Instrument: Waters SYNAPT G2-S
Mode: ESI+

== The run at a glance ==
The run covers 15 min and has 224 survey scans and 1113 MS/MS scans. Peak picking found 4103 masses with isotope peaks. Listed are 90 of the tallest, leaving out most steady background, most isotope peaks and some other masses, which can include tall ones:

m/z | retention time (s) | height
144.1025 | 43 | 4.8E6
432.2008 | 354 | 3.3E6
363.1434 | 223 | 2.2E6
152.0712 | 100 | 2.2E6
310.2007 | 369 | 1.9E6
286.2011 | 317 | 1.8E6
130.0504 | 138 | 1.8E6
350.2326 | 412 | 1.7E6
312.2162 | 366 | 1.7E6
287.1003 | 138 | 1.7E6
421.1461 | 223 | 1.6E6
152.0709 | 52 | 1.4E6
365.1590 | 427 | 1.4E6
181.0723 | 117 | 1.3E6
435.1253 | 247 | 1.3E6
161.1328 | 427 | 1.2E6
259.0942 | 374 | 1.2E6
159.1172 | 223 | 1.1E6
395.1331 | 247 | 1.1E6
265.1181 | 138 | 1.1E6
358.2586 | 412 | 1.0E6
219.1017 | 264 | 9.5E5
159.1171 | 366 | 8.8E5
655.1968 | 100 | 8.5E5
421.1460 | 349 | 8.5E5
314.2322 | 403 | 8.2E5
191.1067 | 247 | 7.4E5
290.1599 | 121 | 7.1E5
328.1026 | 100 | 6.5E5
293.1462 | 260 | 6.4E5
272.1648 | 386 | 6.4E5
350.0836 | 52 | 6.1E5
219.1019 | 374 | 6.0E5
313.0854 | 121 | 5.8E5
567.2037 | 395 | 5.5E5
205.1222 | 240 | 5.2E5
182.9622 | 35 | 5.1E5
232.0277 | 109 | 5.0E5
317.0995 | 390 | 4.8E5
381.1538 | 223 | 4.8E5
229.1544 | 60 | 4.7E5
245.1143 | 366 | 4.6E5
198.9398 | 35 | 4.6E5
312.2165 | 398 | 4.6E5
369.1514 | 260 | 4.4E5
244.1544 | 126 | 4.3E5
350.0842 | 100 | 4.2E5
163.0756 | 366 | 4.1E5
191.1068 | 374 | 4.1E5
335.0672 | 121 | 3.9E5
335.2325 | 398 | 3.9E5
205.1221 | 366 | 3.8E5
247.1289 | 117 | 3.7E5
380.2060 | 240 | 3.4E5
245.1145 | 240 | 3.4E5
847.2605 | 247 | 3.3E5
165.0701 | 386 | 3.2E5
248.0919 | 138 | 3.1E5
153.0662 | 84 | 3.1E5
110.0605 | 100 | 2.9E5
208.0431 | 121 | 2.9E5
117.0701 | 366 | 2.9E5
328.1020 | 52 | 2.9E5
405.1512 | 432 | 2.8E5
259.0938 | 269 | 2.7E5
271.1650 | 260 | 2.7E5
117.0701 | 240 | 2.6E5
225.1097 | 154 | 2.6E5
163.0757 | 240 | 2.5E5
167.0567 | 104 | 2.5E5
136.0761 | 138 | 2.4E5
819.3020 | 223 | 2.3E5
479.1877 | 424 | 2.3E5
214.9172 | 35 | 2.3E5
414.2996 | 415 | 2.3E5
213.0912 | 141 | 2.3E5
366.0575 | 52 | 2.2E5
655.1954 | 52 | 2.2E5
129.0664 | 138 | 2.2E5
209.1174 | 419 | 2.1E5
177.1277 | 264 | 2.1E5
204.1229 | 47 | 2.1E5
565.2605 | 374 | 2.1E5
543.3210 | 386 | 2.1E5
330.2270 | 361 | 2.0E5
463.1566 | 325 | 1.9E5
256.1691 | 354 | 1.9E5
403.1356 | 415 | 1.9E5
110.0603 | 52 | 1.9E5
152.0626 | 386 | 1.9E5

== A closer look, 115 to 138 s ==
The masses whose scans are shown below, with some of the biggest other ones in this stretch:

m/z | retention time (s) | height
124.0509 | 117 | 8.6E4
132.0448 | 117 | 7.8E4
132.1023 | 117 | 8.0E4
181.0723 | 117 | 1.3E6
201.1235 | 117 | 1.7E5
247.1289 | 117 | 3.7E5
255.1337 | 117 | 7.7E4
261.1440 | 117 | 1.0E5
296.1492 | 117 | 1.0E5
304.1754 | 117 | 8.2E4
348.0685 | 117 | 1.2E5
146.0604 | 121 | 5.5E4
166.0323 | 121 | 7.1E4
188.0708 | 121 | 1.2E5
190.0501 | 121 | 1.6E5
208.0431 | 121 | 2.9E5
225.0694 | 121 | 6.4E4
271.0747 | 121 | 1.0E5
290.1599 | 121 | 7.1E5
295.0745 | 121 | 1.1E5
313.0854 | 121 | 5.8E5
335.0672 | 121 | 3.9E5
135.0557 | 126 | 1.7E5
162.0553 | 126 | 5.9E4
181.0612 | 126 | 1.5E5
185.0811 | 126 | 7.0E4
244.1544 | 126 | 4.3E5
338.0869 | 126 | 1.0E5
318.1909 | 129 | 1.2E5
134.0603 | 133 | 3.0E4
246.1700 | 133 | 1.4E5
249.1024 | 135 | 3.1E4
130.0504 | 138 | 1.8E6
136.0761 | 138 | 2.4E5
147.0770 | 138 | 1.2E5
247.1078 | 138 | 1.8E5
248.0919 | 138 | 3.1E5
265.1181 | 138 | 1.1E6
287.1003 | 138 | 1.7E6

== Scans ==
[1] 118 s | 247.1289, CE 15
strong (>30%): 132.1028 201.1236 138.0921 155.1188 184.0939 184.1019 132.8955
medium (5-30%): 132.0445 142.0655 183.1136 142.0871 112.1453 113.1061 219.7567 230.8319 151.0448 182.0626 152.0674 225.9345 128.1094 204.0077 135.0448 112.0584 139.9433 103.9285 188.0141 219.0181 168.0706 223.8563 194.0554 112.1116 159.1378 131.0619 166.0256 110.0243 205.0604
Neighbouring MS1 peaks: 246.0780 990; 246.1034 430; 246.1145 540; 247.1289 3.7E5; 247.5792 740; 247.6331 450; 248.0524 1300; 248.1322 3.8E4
Best ion formula, uncertain: C10H19N2O5+.

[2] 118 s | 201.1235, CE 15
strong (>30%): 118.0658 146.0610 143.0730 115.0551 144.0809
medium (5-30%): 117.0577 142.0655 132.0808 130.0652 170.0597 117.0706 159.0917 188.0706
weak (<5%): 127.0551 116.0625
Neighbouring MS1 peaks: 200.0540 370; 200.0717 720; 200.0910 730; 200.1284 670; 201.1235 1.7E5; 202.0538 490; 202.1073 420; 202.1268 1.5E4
Elutes with scan 1, which has this ion among its fragments, so it may be a piece formed before the scan. Going by this scan only: Formula: undetermined. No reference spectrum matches.

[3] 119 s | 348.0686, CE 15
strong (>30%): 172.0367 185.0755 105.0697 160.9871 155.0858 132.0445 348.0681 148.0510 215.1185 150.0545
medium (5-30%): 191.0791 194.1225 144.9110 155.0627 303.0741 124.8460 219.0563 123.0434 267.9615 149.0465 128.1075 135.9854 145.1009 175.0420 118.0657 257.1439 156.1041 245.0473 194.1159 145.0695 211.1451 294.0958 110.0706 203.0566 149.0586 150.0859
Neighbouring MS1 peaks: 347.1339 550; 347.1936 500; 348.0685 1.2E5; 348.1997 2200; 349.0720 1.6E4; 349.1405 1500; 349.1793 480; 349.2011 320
Best ion formula, uncertain: C14H15NNaO8+. This scan alone may not settle the call.

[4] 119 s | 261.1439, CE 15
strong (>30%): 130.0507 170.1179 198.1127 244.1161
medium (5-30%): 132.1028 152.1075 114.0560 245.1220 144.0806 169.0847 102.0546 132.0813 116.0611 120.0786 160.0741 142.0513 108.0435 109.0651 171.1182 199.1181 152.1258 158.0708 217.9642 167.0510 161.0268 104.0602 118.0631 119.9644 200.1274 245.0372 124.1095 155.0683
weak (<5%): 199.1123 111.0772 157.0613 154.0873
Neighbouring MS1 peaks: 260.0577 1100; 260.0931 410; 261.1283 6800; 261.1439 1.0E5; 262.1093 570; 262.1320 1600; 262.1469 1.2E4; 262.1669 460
Best ion formula, uncertain: C11H21N2O5+. Likely class: Carboxylic acids and derivatives.
Structure candidates for C11H20N2O5 [M+H]+, most likely first:
  gamma-Glu-Ile, CCC(C)C(NC(=O)CCC(N)C(=O)O)C(=O)O: 0.07
  2-[[(4S)-4-amino-4-carboxybutanoyl]amino]hexanoic acid, CCCCC(NC(=O)CCC(N)C(=O)O)C(=O)O: 0.05
  gamma-Glutamylleucine, CC(C)CC(NC(=O)CCC(N)C(=O)O)C(=O)O: 0.03
  other: 0.85
Peak formulas, by exact mass:
  102.0546 = C4H8NO2+
  108.0435 = C6H6NO+
  109.0651 = C7H9O+
  114.0560 = C5H8NO2+
  130.0507 = C5H8NO3+
  132.0813 = C9H10N+
  132.1028 = C6H14NO2+
  142.0513 = C6H8NO3+
  144.0806 = C10H10N+
  152.1075 = C9H14NO+
  154.0873 = C8H12NO2+
  157.0613 = C6H9N2O3+
  169.0847 = C9H13O3+ loss of C2H8N2O2
  170.1179 = C9H16NO2+ loss of C2H5NO3
  198.1127 = C10H16NO3+ loss of CH5NO2
  200.1274 = C10H18NO3+ loss of CH3NO2
  244.1161 = C11H18NO5+ loss of NH3

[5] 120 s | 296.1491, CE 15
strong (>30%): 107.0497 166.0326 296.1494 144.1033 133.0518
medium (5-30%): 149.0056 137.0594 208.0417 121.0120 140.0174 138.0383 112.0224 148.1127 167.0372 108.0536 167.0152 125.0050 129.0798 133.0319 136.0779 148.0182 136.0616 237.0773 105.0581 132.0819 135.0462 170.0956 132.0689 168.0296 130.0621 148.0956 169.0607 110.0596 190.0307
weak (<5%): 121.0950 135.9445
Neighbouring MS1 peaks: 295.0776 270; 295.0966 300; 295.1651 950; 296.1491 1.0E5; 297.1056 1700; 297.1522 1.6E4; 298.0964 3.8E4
Fragments with one fitting formula: 148.1127 C10H14N+, 148.0956 C6H14NO3+, 144.1033 C7H14NO2+, 132.0819 C9H10N+. Formula: undetermined. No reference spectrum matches.

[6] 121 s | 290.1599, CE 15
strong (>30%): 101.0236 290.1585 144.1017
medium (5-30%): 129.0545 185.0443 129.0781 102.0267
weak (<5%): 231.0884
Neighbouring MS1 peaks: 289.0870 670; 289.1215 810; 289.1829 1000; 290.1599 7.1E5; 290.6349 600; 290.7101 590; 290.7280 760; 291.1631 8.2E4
Tentatively CCOC(=O)CCC(=O)OC(CC(=O)[O-])C[N+](C)(C)C (C13H23NO6, [M+H]+).
Structure candidates for C13H23NO6 [M+H]+, most likely first:
  CCOC(=O)CCC(=O)OC(CC(=O)[O-])C[N+](C)(C)C: 0.52
  other: 0.48
Peak formulas, by exact mass:
  101.0236 = C4H5O3+
  129.0545 = C6H9O3+
  144.1017 = C7H14NO2+
  290.1585 = precursor

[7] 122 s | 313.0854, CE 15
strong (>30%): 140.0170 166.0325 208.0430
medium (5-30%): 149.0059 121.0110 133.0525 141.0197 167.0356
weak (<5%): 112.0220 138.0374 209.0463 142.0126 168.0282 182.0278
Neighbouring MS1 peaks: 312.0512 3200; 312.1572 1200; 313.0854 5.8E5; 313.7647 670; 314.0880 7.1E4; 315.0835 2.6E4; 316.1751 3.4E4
[M+H]+ of C13H16N2O5S, probably Acetaminophen mercapturate, CC(=O)Nc1ccc(O)c(SCC(NC(C)=O)C(=O)O)c1. Likely class: Carboxylic acids and derivatives.
Structure candidates for C13H16N2O5S [M+H]+, most likely first:
  Acetaminophen mercapturate, CC(=O)Nc1ccc(O)c(SCC(NC(C)=O)C(=O)O)c1: 0.79
  other: 0.21
Peak formulas, by exact mass:
  112.0220 = C5H6NS+
  121.0110 = C7H5S+
  138.0374 = C7H8NS+
  140.0170 = C6H6NOS+
  149.0059 = C8H5OS+
  166.0325 = C8H8NOS+
  208.0430 = C10H10NO2S+

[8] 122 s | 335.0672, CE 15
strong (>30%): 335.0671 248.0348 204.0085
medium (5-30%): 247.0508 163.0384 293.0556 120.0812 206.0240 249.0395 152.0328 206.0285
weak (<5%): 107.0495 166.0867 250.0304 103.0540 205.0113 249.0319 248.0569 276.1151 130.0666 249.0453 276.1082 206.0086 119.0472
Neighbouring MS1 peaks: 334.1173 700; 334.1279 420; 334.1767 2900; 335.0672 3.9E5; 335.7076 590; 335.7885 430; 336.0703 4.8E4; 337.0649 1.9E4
Elutes with scan 7, and the two masses fit one molecule, C13H16N2O5S, as [M+H]+ there and [M+Na]+ here. [M+Na]+ of C13H16N2O5S; a weak lead is Acetaminophen mercapturate, CC(=O)Nc1ccc(O)c(SCC(NC(C)=O)C(=O)O)c1 or something close to it. Likely class: Carboxylic acids and derivatives.
Structure candidates for C13H16N2O5S [M+Na]+, most likely first:
  Acetaminophen mercapturate, CC(=O)Nc1ccc(O)c(SCC(NC(C)=O)C(=O)O)c1: 0.35
  CC(=O)N=C1C=CC(=O)CC1SCC(NC(C)=O)C(=O)O (in silico): 0.03
  other: 0.62
Peak formulas, by exact mass:
  103.0540 = C8H7+
  107.0495 = C7H7O+
  120.0812 = C8H10N+
  152.0328 = C5H7NNaO3+
  163.0384 = C9H7O3+
  166.0867 = C9H12NO2+
  204.0085 = C8H7NNaO2S+
  206.0240 = C8H9NNaO2S+
  206.0285 = C10H8NO2S+
  247.0508 = C10H12N2NaO2S+ loss of C3H4O3
  248.0348 = C10H11NNaO3S+ loss of C3H5NO2
  293.0556 = C11H14N2NaO4S+ loss of C2H2O
  335.0671 = precursor

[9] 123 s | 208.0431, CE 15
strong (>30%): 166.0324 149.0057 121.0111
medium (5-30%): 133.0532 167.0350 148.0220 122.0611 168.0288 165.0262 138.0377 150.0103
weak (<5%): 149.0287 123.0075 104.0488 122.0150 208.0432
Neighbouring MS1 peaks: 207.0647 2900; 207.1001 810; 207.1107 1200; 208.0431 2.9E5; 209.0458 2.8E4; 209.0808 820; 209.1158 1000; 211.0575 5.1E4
Comes out with scan 7, which has this ion among its fragments, so it may be a piece broken off in the ion source. From this scan alone: The ion is C10H10NO2S+.
Peak formulas, by exact mass:
  104.0488 = C7H6N+
  121.0111 = C7H5S+ loss of C3H5NO2
  122.0611 = C7H8NO+ loss of C3H2OS
  138.0377 = C7H8NS+ loss of C3H2O2
  148.0220 = C8H6NS+ loss of C2H4O2
  149.0057 = C8H5OS+ loss of C2H5NO
  166.0324 = C8H8NOS+ loss of C2H2O
  208.0432 = precursor

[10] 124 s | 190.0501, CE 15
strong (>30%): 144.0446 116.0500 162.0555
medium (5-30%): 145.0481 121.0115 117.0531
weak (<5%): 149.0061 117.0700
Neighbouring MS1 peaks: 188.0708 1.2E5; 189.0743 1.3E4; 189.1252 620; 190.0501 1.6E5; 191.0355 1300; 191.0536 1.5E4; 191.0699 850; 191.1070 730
[M+H]+ of C10H7NO3, probably Kynurenic acid, O=C(O)c1cc(=O)c2ccccc2[nH]1. Likely class: Quinolines and derivatives. This scan alone may not settle the call.
Structure candidates for C10H7NO3 [M+H]+, most likely first:
  Kynurenic acid, O=C(O)c1cc(=O)c2ccccc2[nH]1: 0.83
  other: 0.17
Peak formulas, by exact mass:
  116.0500 = C8H6N+ loss of C2H2O3
  144.0446 = C9H6NO+ loss of CH2O2
  162.0555 = C9H8NO2+ loss of CO

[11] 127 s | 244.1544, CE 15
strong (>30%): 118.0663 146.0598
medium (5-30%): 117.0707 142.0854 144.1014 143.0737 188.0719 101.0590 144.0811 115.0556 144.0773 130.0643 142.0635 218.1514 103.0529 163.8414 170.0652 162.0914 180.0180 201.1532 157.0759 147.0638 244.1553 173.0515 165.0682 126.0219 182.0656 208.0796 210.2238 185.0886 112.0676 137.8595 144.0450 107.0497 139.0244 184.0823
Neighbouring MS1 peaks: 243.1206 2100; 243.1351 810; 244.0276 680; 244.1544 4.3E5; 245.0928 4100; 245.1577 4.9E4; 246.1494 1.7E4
Best ion formula, uncertain: C12H22NO4+. This scan alone may not settle the call.
Peak formulas, by exact mass:
  101.0590 = C5H9O2+
  103.0529 = C8H7+
  107.0497 = C7H7O+
  115.0556 = C9H7+
  117.0707 = C9H9+
  118.0663 = C8H8N+
  130.0643 = C9H8N+
  142.0854 = C7H12NO2+
  144.0811 = C10H10N+
  144.1014 = C7H14NO2+
  146.0598 = C9H8NO+
  162.0914 = C10H12NO+
  244.1553 = precursor

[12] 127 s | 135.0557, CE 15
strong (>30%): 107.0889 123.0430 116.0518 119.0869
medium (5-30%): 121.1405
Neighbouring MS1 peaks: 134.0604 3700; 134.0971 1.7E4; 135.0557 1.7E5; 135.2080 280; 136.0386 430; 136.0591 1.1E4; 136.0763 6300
Best ion formula, uncertain: C7H7N2O+. This scan alone may not settle the call. Much of the strong signal is not assigned to this ion.

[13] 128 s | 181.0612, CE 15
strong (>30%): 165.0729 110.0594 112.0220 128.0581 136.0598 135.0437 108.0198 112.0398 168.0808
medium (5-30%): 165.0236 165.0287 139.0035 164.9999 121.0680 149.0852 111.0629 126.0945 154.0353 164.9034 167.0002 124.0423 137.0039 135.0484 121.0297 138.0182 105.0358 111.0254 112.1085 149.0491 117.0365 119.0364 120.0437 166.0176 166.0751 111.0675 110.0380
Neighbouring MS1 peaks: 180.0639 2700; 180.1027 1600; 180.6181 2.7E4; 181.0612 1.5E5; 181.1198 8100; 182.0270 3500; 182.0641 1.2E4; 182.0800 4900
Best ion formula, uncertain: C8H9N2O3+. This scan alone may not settle the call. Much of the strong signal is not assigned to this ion.

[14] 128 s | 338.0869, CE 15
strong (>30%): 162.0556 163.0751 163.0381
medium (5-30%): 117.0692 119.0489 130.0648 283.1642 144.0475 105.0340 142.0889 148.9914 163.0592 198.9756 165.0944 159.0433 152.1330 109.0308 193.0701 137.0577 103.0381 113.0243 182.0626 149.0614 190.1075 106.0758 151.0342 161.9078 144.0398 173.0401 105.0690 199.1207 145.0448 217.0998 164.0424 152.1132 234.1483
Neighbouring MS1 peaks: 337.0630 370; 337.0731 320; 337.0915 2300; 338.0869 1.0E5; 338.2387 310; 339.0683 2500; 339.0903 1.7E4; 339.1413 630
Best ion formula, uncertain: C15H16NO8+.
Peak formulas, by exact mass:
  103.0381 = C4H7O3+
  105.0340 = C7H5O+
  105.0690 = C8H9+
  113.0243 = C5H5O3+
  117.0692 = C9H9+
  119.0489 = C8H7O+
  130.0648 = C9H8N+
  159.0433 = C10H7O2+
  162.0556 = C9H8NO2+
  163.0381 = C9H7O3+
  163.0751 = C10H11O2+

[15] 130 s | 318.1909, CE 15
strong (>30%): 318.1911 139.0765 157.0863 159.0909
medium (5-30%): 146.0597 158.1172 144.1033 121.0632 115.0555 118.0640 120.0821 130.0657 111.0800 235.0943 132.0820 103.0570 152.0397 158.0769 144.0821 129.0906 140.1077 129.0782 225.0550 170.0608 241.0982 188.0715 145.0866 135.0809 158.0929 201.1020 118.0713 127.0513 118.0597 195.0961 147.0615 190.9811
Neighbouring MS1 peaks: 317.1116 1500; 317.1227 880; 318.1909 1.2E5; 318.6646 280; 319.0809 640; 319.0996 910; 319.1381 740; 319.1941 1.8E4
Likely the lipid CAR 8:1;O2 (C15H27NO6, [M+H]+). This scan alone may not settle the call.
Peak formulas, by exact mass:
  111.0800 = C7H11O+
  115.0555 = C9H7+
  118.0640 = C8H8N+
  120.0821 = C8H10N+
  129.0906 = C7H13O2+
  130.0657 = C9H8N+
  132.0820 = C9H10N+
  135.0809 = C9H11O+
  139.0765 = C8H11O2+
  140.1077 = C8H14NO+
  144.0821 = C10H10N+
  144.1033 = C7H14NO2+
  145.0866 = C7H13O3+
  146.0597 = C9H8NO+
  157.0863 = C8H13O3+
  158.1172 = C8H16NO2+
  170.0608 = C11H8NO+
  318.1911 = precursor

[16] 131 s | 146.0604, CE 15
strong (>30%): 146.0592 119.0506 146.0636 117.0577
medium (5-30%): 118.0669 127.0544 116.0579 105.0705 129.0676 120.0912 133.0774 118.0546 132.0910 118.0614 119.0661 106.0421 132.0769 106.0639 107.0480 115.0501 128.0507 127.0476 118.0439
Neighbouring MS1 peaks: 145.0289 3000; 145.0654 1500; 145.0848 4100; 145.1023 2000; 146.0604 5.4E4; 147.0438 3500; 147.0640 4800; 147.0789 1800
The ion is C9H8NO+.

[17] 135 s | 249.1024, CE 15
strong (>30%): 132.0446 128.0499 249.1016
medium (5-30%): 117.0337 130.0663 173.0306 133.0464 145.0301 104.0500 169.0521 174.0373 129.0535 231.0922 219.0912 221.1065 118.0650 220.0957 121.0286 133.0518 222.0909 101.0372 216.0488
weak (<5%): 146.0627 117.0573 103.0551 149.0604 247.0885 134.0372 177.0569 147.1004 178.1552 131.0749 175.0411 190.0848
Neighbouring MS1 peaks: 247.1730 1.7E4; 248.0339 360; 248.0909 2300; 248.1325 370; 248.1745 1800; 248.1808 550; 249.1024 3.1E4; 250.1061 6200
Likely formula C16H12N2O ([M+H]+, ion C16H13N2O+).
Structure candidates for C16H12N2O [M+H]+, most likely first:
  2-(1H-indol-3-yl)-1,2-dihydroindol-3-one, O=C1c2ccccc2NC1c1c[nH]c2ccccc12: 0.26
  other: 0.74
Peak formulas, by exact mass:
  103.0551 = C8H7+
  104.0500 = C7H6N+
  117.0337 = C8H5O+
  118.0650 = C8H8N+
  128.0499 = C9H6N+
  130.0663 = C9H8N+
  132.0446 = C8H6NO+
  219.0912 = C15H11N2+ loss of CH2O
  221.1065 = C15H13N2+ loss of CO
  222.0909 = C15H12NO+ loss of HCN
  231.0922 = C16H11N2+ loss of H2O
  249.1016 = precursor

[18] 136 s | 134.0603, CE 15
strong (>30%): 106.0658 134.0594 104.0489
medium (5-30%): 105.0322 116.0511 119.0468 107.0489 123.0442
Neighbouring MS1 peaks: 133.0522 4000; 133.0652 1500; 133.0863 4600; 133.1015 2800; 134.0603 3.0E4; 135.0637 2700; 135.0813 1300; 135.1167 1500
The ion is C8H8NO+.
Peak formulas, by exact mass:
  104.0489 = C7H6N+ loss of CH2O
  105.0322 = C7H5O+ loss of CH3N
  106.0658 = C7H8N+ loss of CO
  107.0489 = C7H7O+ loss of HCN
  134.0594 = precursor

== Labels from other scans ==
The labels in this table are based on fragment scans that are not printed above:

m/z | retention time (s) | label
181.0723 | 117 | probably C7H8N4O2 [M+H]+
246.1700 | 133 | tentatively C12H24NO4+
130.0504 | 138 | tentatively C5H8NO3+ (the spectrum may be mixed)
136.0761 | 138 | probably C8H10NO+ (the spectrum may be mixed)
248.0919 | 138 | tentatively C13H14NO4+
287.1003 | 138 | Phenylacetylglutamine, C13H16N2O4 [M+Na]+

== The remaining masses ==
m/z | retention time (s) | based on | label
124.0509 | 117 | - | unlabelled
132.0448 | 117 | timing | probably an in-source fragment of the molecule that gives 247.1289 (tentatively C10H19N2O5+)
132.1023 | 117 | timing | probably an in-source fragment of the molecule that gives 247.1289 (tentatively C10H19N2O5+)
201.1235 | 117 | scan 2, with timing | probably an in-source fragment of the molecule that gives 247.1289 (tentatively C10H19N2O5+)
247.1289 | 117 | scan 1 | tentatively C10H19N2O5+
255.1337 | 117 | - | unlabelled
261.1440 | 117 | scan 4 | tentatively C11H21N2O5+
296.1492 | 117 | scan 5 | unlabelled
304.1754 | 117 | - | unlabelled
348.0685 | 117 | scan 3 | tentatively C14H15NNaO8+
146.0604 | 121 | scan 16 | probably C9H8NO+
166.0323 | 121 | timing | probably an in-source fragment of the molecule that gives 313.0854 (likely Acetaminophen mercapturate)
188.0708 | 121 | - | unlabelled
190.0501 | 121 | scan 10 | likely Kynurenic acid, C10H7NO3 [M+H]+
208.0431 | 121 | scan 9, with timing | C10H10NO2S+, probably an in-source fragment of the molecule that gives 313.0854 (likely Acetaminophen mercapturate)
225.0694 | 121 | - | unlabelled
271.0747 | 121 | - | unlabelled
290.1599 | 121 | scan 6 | tentatively CCOC(=O)CCC(=O)OC(CC(=O)[O-])C[N+](C)(C)C, C13H23NO6 [M+H]+
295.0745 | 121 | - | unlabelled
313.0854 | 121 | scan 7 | likely Acetaminophen mercapturate, C13H16N2O5S [M+H]+
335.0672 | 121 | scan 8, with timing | probably [M+Na]+ of the molecule that gives 313.0854 (likely Acetaminophen mercapturate)
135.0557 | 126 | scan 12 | tentatively C7H7N2O+ (the spectrum may be mixed)
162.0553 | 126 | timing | probably an in-source fragment of the molecule that gives 338.0869 (tentatively C15H16NO8+)
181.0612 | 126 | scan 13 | tentatively C8H9N2O3+ (the spectrum may be mixed)
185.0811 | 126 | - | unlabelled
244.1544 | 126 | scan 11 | tentatively C12H22NO4+
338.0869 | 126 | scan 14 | tentatively C15H16NO8+
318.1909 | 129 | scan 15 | likely CAR 8:1;O2, C15H27NO6 [M+H]+
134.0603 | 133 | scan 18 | C8H8NO+
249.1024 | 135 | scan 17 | probably C16H12N2O [M+H]+
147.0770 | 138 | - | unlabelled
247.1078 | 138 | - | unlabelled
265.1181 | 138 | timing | probably [M+H]+ of the molecule that gives 287.1003 (Phenylacetylglutamine)

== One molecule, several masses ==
- At 121 s, 4 masses probably come from one molecule, likely Acetaminophen mercapturate (C13H16N2O5S): 313.0854 [M+H]+, 335.0672 [M+Na]+, 166.0323 fragment and 208.0431 fragment.
- At 138 s, 2 masses probably come from one molecule, Phenylacetylglutamine (C13H16N2O4): 287.1003 [M+Na]+ and 265.1181 [M+H]+.